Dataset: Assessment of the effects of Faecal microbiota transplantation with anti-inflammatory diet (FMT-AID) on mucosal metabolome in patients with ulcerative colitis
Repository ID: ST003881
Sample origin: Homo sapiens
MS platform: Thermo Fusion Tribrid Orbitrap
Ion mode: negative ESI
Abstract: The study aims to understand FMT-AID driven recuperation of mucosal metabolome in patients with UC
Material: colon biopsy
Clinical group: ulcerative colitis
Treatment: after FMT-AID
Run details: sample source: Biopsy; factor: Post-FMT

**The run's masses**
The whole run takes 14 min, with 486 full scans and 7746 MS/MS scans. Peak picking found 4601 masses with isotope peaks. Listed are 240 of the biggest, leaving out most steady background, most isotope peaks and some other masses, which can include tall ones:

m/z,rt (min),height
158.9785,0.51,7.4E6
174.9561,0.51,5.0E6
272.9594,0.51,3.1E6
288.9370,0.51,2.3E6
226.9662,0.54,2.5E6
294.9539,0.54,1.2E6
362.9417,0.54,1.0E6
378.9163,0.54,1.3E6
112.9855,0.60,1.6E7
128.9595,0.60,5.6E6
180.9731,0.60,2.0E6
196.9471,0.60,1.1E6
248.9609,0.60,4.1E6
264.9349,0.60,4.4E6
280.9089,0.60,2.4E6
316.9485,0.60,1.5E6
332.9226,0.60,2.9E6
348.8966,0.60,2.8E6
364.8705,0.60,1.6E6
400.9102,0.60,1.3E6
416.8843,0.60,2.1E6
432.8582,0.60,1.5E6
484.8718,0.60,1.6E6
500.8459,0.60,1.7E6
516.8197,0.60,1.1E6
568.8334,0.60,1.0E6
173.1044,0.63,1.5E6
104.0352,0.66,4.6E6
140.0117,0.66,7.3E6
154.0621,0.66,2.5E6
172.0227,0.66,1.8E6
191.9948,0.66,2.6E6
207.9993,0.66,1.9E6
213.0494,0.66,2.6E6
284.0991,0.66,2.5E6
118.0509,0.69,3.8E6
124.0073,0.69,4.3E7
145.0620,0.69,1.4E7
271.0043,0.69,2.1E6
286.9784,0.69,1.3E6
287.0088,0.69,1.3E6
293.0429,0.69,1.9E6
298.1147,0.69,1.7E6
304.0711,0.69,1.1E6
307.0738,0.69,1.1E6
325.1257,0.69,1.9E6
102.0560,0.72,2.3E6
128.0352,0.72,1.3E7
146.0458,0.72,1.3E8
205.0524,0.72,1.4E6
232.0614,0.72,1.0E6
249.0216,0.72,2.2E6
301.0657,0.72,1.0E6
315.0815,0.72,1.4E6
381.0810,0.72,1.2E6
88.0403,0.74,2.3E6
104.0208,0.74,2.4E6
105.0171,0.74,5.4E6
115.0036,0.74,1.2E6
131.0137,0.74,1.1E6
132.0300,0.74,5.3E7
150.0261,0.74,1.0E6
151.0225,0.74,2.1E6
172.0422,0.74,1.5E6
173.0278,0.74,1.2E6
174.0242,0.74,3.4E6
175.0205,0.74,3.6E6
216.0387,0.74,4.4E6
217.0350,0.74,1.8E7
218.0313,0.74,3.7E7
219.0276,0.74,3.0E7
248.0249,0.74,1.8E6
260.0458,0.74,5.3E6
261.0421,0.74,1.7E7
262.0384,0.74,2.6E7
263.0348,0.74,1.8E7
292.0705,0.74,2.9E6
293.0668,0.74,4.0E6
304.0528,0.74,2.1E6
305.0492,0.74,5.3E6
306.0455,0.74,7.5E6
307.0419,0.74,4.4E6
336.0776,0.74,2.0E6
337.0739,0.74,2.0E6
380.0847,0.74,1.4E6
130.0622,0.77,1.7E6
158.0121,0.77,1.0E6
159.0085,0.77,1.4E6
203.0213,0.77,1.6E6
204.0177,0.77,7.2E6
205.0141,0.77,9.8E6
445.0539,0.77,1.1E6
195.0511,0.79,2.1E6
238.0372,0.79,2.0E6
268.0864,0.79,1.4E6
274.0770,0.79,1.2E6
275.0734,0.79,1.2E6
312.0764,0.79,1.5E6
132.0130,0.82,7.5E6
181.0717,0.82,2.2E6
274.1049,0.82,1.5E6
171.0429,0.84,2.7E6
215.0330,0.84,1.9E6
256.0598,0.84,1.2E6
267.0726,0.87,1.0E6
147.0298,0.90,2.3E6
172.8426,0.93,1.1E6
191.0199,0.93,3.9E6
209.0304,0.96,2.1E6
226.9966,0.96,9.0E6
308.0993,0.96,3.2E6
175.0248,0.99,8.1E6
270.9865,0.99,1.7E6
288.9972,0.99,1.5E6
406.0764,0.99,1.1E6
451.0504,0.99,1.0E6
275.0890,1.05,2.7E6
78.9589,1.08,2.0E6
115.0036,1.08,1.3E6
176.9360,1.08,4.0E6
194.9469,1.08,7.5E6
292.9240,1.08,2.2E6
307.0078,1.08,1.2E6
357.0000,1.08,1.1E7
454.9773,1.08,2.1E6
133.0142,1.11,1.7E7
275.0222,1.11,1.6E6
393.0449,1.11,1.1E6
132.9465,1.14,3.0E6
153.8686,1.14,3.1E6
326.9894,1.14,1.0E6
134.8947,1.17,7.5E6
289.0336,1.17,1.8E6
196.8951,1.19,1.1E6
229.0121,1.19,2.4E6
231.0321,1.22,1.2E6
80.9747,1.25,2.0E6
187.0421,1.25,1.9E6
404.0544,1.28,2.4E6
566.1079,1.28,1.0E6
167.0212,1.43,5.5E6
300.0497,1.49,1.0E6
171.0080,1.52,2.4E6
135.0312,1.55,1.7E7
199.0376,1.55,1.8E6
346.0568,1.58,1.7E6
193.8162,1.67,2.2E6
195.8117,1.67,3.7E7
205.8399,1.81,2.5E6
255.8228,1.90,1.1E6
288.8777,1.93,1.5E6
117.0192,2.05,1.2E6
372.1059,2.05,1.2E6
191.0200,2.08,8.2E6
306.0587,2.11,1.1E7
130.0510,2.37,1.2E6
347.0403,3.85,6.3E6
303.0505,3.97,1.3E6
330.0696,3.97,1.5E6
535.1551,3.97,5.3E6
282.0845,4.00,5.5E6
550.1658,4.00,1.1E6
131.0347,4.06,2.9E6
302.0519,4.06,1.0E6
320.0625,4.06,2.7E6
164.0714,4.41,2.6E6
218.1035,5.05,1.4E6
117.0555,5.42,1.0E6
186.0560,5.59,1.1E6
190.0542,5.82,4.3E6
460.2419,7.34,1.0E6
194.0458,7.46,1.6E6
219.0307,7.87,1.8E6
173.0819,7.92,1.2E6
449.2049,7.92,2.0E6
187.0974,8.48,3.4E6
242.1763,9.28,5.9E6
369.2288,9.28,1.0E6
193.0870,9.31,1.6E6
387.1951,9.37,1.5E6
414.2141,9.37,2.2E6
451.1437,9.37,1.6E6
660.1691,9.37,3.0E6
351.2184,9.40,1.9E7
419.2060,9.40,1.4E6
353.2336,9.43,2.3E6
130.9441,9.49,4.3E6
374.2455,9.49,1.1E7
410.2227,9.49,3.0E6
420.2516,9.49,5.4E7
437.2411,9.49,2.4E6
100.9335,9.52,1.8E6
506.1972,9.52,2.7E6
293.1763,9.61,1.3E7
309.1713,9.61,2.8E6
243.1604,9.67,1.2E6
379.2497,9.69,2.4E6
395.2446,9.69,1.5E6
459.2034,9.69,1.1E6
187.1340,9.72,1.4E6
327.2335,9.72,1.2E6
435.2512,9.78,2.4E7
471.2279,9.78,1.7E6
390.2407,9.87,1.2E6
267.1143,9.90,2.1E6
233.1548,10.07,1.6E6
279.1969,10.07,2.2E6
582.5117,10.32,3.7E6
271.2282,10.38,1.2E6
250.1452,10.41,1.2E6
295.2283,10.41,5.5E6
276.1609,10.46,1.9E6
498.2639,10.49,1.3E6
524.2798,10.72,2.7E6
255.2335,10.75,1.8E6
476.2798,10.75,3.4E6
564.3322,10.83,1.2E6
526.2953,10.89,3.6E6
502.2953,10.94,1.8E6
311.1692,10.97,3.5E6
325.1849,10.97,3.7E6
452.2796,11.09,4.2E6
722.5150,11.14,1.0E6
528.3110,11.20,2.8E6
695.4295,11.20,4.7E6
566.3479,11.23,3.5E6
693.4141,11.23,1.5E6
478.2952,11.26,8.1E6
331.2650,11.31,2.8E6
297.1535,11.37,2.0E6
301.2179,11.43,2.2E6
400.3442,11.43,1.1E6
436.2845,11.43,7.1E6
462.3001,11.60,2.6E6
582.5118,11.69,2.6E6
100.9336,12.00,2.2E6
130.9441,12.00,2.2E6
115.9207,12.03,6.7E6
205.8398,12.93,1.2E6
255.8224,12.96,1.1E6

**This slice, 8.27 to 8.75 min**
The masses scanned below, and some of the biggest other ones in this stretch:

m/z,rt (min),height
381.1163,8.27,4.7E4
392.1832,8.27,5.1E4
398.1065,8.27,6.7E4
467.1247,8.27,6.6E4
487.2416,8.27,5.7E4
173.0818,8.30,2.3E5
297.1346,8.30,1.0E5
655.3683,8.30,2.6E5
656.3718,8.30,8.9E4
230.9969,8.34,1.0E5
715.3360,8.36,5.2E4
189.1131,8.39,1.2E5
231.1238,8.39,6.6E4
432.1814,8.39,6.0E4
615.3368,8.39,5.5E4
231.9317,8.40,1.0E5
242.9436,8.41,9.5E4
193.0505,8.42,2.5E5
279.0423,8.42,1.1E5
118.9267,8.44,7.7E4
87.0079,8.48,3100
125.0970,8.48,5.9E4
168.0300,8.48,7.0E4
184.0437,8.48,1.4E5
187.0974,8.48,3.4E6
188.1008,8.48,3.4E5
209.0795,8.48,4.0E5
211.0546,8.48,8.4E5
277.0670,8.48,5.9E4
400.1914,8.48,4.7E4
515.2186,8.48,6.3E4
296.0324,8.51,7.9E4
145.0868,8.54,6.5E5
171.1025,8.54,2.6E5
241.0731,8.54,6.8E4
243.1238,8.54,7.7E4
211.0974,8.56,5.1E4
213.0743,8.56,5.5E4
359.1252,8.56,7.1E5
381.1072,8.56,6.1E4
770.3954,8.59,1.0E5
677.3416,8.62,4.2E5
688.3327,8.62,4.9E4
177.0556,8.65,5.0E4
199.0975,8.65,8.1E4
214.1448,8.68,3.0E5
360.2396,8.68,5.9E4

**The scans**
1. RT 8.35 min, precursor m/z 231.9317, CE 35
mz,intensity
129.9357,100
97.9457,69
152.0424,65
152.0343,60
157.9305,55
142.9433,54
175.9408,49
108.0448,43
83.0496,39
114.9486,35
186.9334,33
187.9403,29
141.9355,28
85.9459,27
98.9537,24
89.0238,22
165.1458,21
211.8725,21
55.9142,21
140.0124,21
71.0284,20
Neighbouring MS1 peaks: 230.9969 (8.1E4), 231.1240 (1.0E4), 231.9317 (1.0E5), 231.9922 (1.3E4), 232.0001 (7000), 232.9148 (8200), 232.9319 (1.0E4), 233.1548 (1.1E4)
Likely inorganic or metal-containing ion.

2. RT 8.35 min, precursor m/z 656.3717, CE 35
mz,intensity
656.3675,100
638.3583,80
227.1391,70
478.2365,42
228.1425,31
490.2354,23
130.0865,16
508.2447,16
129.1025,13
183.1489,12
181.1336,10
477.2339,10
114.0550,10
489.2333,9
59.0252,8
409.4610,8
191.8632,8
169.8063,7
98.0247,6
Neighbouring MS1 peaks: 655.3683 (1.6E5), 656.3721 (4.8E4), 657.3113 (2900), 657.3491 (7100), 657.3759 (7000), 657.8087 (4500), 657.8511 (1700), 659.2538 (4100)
Precursor loses H2O to 638.3583.

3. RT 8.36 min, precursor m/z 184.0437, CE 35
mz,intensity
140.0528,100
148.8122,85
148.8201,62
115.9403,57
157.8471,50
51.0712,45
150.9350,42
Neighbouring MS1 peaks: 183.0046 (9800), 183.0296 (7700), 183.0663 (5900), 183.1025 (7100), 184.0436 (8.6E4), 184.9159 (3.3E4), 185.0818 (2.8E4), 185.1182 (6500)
Tentative composition C8H10NO2S-. This scan alone may not settle the call. Much of the strong signal is not assigned to this ion.

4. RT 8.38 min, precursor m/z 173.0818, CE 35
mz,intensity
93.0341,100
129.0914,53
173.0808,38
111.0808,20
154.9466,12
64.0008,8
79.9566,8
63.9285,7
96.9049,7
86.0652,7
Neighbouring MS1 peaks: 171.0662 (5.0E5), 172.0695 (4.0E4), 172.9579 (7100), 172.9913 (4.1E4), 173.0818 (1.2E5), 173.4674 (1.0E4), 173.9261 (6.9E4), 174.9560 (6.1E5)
Composition C8H13O4-; not identified further.
Assigned peaks: 173.0808 = C8H13O4- (precursor); 129.0914 = C7H13O2-; 111.0808 = C7H11O-; 93.0341 = C6H5O-

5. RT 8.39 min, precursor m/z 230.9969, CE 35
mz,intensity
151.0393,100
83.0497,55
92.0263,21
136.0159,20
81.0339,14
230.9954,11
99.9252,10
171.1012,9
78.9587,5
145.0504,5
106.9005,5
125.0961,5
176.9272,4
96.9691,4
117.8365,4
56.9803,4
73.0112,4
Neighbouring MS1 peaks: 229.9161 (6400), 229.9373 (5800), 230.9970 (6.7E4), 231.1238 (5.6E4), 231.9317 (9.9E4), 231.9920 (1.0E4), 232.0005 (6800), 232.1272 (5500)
Ion C8H7O6S-, likely [M-H]- of C8H8O6S; structure open.
Assigned peaks: 230.9954 = C8H7O6S- (precursor); 151.0393 = C8H7O3-; 136.0159 = C7H4O3-•; 92.0263 = C6H4O-•; 83.0497 = C5H7O-; 81.0339 = C5H5O-; 56.9803 = C2HS-
Structure candidates for C8H8O6S [M-H]-, most likely first: methyl-4-hydroxybenzoate O-sulfate, COC(=O)c1ccc(OS(=O)(=O)O)cc1 0.49; Vanillin-4-sulfate, COc1cc(C=O)ccc1OS(=O)(=O)O 0.04; COC(=O)c1cccc(OS(=O)(=O)O)c1 (in silico) 0.03; something else 0.44

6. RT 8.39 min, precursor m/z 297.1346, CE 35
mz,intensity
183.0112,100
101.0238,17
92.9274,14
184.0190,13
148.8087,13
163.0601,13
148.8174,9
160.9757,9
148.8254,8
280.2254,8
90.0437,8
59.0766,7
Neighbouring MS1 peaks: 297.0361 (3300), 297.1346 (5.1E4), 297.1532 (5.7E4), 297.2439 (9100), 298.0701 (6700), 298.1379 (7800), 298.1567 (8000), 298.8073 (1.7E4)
Composition C15H21O6-; not identified further. This scan alone may not settle the call. The spectrum may be mixed.

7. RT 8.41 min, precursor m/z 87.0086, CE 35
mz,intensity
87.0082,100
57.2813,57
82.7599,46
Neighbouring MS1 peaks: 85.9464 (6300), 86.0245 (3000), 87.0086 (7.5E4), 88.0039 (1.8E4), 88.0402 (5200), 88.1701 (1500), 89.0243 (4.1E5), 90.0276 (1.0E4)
Composition C3H3O3-; not identified further. Possibly formed in the source. Much of the strong signal is not assigned to this ion.

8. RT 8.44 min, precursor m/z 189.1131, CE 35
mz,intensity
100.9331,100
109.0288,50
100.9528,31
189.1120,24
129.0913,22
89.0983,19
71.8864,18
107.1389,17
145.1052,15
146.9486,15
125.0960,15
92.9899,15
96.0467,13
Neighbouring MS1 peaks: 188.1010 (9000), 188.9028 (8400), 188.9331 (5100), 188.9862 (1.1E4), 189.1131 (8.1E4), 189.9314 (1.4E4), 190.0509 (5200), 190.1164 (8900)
Composition C9H17O4-; not identified further. This scan alone may not settle the call. Much of the strong signal is not assigned to this ion.

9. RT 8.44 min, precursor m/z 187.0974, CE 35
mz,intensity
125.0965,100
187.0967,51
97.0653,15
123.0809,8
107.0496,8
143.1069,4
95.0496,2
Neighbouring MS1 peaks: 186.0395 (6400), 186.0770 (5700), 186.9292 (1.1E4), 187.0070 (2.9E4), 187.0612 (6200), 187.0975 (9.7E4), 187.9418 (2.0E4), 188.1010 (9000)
C9H16O4, seen as [M-H]-; assigned to Azelaic acid, O=C(O)CCCCCCCC(=O)O. Class: Fatty Acyls.
Assigned peaks: 187.0967 = C9H15O4- (precursor); 125.0965 = C8H13O-; 123.0809 = C8H11O-; 107.0496 = C7H7O-; 97.0653 = C6H9O-
Structure candidates for C9H16O4 [M-H]-, most likely first: Azelaic acid, O=C(O)CCCCCCCC(=O)O 0.90; something else 0.10

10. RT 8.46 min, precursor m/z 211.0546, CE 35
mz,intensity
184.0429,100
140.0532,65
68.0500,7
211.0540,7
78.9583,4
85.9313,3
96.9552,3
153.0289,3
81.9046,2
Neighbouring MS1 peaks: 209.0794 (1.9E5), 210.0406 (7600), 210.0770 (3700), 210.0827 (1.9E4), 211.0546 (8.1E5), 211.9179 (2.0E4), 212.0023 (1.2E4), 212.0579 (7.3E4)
Composition C9H11N2O2S-; not identified further. Class: Carboxylic acids and derivatives. This scan alone may not settle the call.
Assigned peaks: 211.0540 = C9H11N2O2S- (precursor); 184.0429 = C8H10NO2S-; 140.0532 = C7H10NS-; 68.0500 = C4H6N-

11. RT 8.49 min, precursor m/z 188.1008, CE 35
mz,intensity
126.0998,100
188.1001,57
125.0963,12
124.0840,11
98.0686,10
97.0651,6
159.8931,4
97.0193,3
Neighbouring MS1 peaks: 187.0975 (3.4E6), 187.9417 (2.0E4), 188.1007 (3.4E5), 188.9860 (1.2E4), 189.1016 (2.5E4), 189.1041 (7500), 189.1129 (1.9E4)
Tentative composition C9H15O4-. The selected precursor is its M+1 isotope peak.

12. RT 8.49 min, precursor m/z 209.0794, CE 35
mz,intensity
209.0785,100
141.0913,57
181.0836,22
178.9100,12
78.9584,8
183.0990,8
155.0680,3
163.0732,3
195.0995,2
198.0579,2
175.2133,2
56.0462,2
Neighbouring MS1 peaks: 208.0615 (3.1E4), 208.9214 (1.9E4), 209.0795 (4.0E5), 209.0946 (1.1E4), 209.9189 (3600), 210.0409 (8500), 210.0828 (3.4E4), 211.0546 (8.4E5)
Comes out with scan 9, and together they fit one molecule, C9H16O4, as [M-H]- there and [M+Na-2H]- here. That would make the ion C9H14NaO4-.
Assigned peaks: 209.0785 = C9H14NaO4- (precursor); 181.0836 = C8H14NaO3-; 163.0732 = C8H12NaO2-; 155.0680 = C6H12NaO3-; 141.0913 = C8H13O2-

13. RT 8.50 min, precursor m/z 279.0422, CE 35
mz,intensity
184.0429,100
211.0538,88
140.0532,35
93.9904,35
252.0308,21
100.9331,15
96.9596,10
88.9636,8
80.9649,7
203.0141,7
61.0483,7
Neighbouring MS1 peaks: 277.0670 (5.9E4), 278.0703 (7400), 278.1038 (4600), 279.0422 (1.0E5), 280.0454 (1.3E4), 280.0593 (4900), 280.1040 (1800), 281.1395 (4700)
Ion C10H12N2NaO4S-, likely [M-H+HCOONa]- of C9H12N2O2S; structure open. Another ion of the same compound would help confirm this.
Assigned peaks: 252.0308 = C9H11NNaO4S-; 211.0538 = C9H11N2O2S-; 203.0141 = C9H8NaO2S-; 184.0429 = C8H10NO2S-; 140.0532 = C7H10NS-; 96.9596 = HO4S-; 93.9904 = C2HNNaO2-; 80.9649 = HO3S-

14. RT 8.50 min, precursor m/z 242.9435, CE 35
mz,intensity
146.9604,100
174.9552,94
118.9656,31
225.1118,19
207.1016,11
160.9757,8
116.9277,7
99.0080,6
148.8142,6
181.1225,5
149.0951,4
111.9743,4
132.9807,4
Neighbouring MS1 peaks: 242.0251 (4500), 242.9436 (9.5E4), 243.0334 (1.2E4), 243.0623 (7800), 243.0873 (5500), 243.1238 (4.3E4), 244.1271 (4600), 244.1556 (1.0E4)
Likely inorganic or metal-containing ion. This scan alone may not settle the call.

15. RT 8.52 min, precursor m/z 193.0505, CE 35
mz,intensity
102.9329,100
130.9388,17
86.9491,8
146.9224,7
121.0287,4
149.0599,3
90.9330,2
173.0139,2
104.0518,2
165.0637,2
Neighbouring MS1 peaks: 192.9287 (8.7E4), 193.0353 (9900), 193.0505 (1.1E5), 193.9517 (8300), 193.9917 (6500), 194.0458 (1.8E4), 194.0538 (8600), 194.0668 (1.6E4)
Tentative composition C10H9O4-. Much of the strong signal is not assigned to this ion.

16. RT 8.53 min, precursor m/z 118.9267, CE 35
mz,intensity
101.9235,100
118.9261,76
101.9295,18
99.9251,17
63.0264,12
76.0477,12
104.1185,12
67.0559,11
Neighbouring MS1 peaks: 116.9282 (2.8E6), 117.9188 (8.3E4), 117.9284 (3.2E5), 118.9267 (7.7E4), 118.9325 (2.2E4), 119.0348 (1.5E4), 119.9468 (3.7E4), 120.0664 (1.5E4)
Likely inorganic or metal-containing ion. This scan alone may not settle the call.

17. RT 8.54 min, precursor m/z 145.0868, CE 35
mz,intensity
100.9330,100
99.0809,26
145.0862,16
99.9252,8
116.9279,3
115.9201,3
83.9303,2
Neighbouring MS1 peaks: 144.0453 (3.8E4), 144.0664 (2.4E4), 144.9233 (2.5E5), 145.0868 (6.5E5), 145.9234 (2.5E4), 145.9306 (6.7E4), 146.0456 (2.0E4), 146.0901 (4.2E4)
Precursor loses CH2O2 to 99.0809.

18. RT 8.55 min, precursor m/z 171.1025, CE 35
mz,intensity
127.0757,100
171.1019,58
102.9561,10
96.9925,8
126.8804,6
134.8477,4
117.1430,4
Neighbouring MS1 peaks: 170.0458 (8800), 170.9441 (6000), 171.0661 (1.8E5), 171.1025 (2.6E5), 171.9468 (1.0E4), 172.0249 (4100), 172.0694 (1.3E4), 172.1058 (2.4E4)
Composition C9H15O3-; not identified further. This scan alone may not settle the call.
Assigned peaks: 171.1019 = C9H15O3- (precursor); 127.0757 = C7H11O2-

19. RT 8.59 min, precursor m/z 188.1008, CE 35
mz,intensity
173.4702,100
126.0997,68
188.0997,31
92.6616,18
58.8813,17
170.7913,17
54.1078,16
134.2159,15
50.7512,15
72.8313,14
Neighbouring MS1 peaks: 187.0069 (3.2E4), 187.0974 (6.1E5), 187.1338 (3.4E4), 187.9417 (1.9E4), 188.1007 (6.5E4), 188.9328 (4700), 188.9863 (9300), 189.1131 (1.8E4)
Tentative composition C9H15O4-. The selected precursor is its M+1 isotope peak.

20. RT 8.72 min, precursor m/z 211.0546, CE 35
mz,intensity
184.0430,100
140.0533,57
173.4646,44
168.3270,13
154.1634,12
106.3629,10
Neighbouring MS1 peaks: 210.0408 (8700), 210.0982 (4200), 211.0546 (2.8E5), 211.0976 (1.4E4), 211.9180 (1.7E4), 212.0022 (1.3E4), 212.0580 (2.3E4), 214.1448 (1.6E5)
This mass peaks at the same time as that of scan 13, and together they fit one molecule, C9H12N2O2S, as [M-H+HCOONa]- there and [M-H]- here. The ion is then C9H11N2O2S-.
Assigned peaks: 184.0430 = C8H10NO2S-; 140.0533 = C7H10NS-

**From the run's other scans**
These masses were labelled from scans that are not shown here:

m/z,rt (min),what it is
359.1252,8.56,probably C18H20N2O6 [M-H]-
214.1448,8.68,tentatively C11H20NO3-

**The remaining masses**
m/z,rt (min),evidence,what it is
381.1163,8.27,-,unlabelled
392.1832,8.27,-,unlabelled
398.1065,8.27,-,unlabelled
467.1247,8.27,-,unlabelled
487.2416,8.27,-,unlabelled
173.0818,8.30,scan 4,C8H13O4-
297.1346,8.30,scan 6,probably C15H21O6- (the spectrum may be mixed)
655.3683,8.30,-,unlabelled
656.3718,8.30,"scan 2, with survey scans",probably an isotope peak of 655.3683
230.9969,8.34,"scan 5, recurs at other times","probably C8H8O6S [M-H]- (perhaps background, or a peak's tail)"
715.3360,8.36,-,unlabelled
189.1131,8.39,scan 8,probably C9H17O4- (the spectrum may be mixed)
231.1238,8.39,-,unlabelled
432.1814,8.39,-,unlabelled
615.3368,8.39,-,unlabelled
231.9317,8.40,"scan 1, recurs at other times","probably an inorganic or metal-containing ion (perhaps background, or a peak's tail)"
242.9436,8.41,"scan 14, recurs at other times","probably an inorganic or metal-containing ion (perhaps background, or a peak's tail)"
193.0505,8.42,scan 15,tentatively C10H9O4- (the spectrum may be mixed)
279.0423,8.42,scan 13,probably C9H12N2O2S [M-H+HCOONa]-
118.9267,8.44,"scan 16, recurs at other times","probably an inorganic or metal-containing ion (perhaps background, or a peak's tail)"
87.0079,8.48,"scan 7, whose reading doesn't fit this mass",unlabelled
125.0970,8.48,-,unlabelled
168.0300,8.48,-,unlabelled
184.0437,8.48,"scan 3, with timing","C8H10NO2S-, probably an in-source fragment of the molecule that gives 279.0423 (C9H12N2O2S)"
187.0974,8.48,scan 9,"Azelaic acid, C9H16O4 [M-H]-"
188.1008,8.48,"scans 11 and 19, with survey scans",probably an isotope peak of 187.0974
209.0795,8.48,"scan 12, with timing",probably [M+Na-2H]- of the molecule that gives 187.0974 (Azelaic acid)
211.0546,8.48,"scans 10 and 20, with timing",probably [M-H]- of the molecule that gives 279.0423 (C9H12N2O2S)
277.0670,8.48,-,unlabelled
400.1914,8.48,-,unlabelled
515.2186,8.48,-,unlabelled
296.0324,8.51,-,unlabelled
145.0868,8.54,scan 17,unlabelled
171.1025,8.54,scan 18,probably C9H15O3-
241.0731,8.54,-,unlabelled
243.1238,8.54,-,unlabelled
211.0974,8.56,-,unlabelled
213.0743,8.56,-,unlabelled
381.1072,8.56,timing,probably [M+Na-2H]- of the molecule that gives 359.1252 (C18H20N2O6)
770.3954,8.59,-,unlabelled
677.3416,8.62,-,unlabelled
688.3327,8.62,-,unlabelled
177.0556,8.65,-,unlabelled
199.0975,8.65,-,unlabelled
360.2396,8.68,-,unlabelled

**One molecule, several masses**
- At 8.42 min, 3 masses probably come from one molecule, C9H12N2O2S: 279.0423 [M-H+HCOONa]-, 211.0546 [M-H]- and 184.0437 fragment.
- At 8.48 min, 2 masses probably come from one molecule, Azelaic acid (C9H16O4): 187.0974 [M-H]- and 209.0795 [M+Na-2H]-.
- At 8.56 min, 2 masses probably come from one molecule, C18H20N2O6: 359.1252 [M-H]- and 381.1072 [M+Na-2H]-.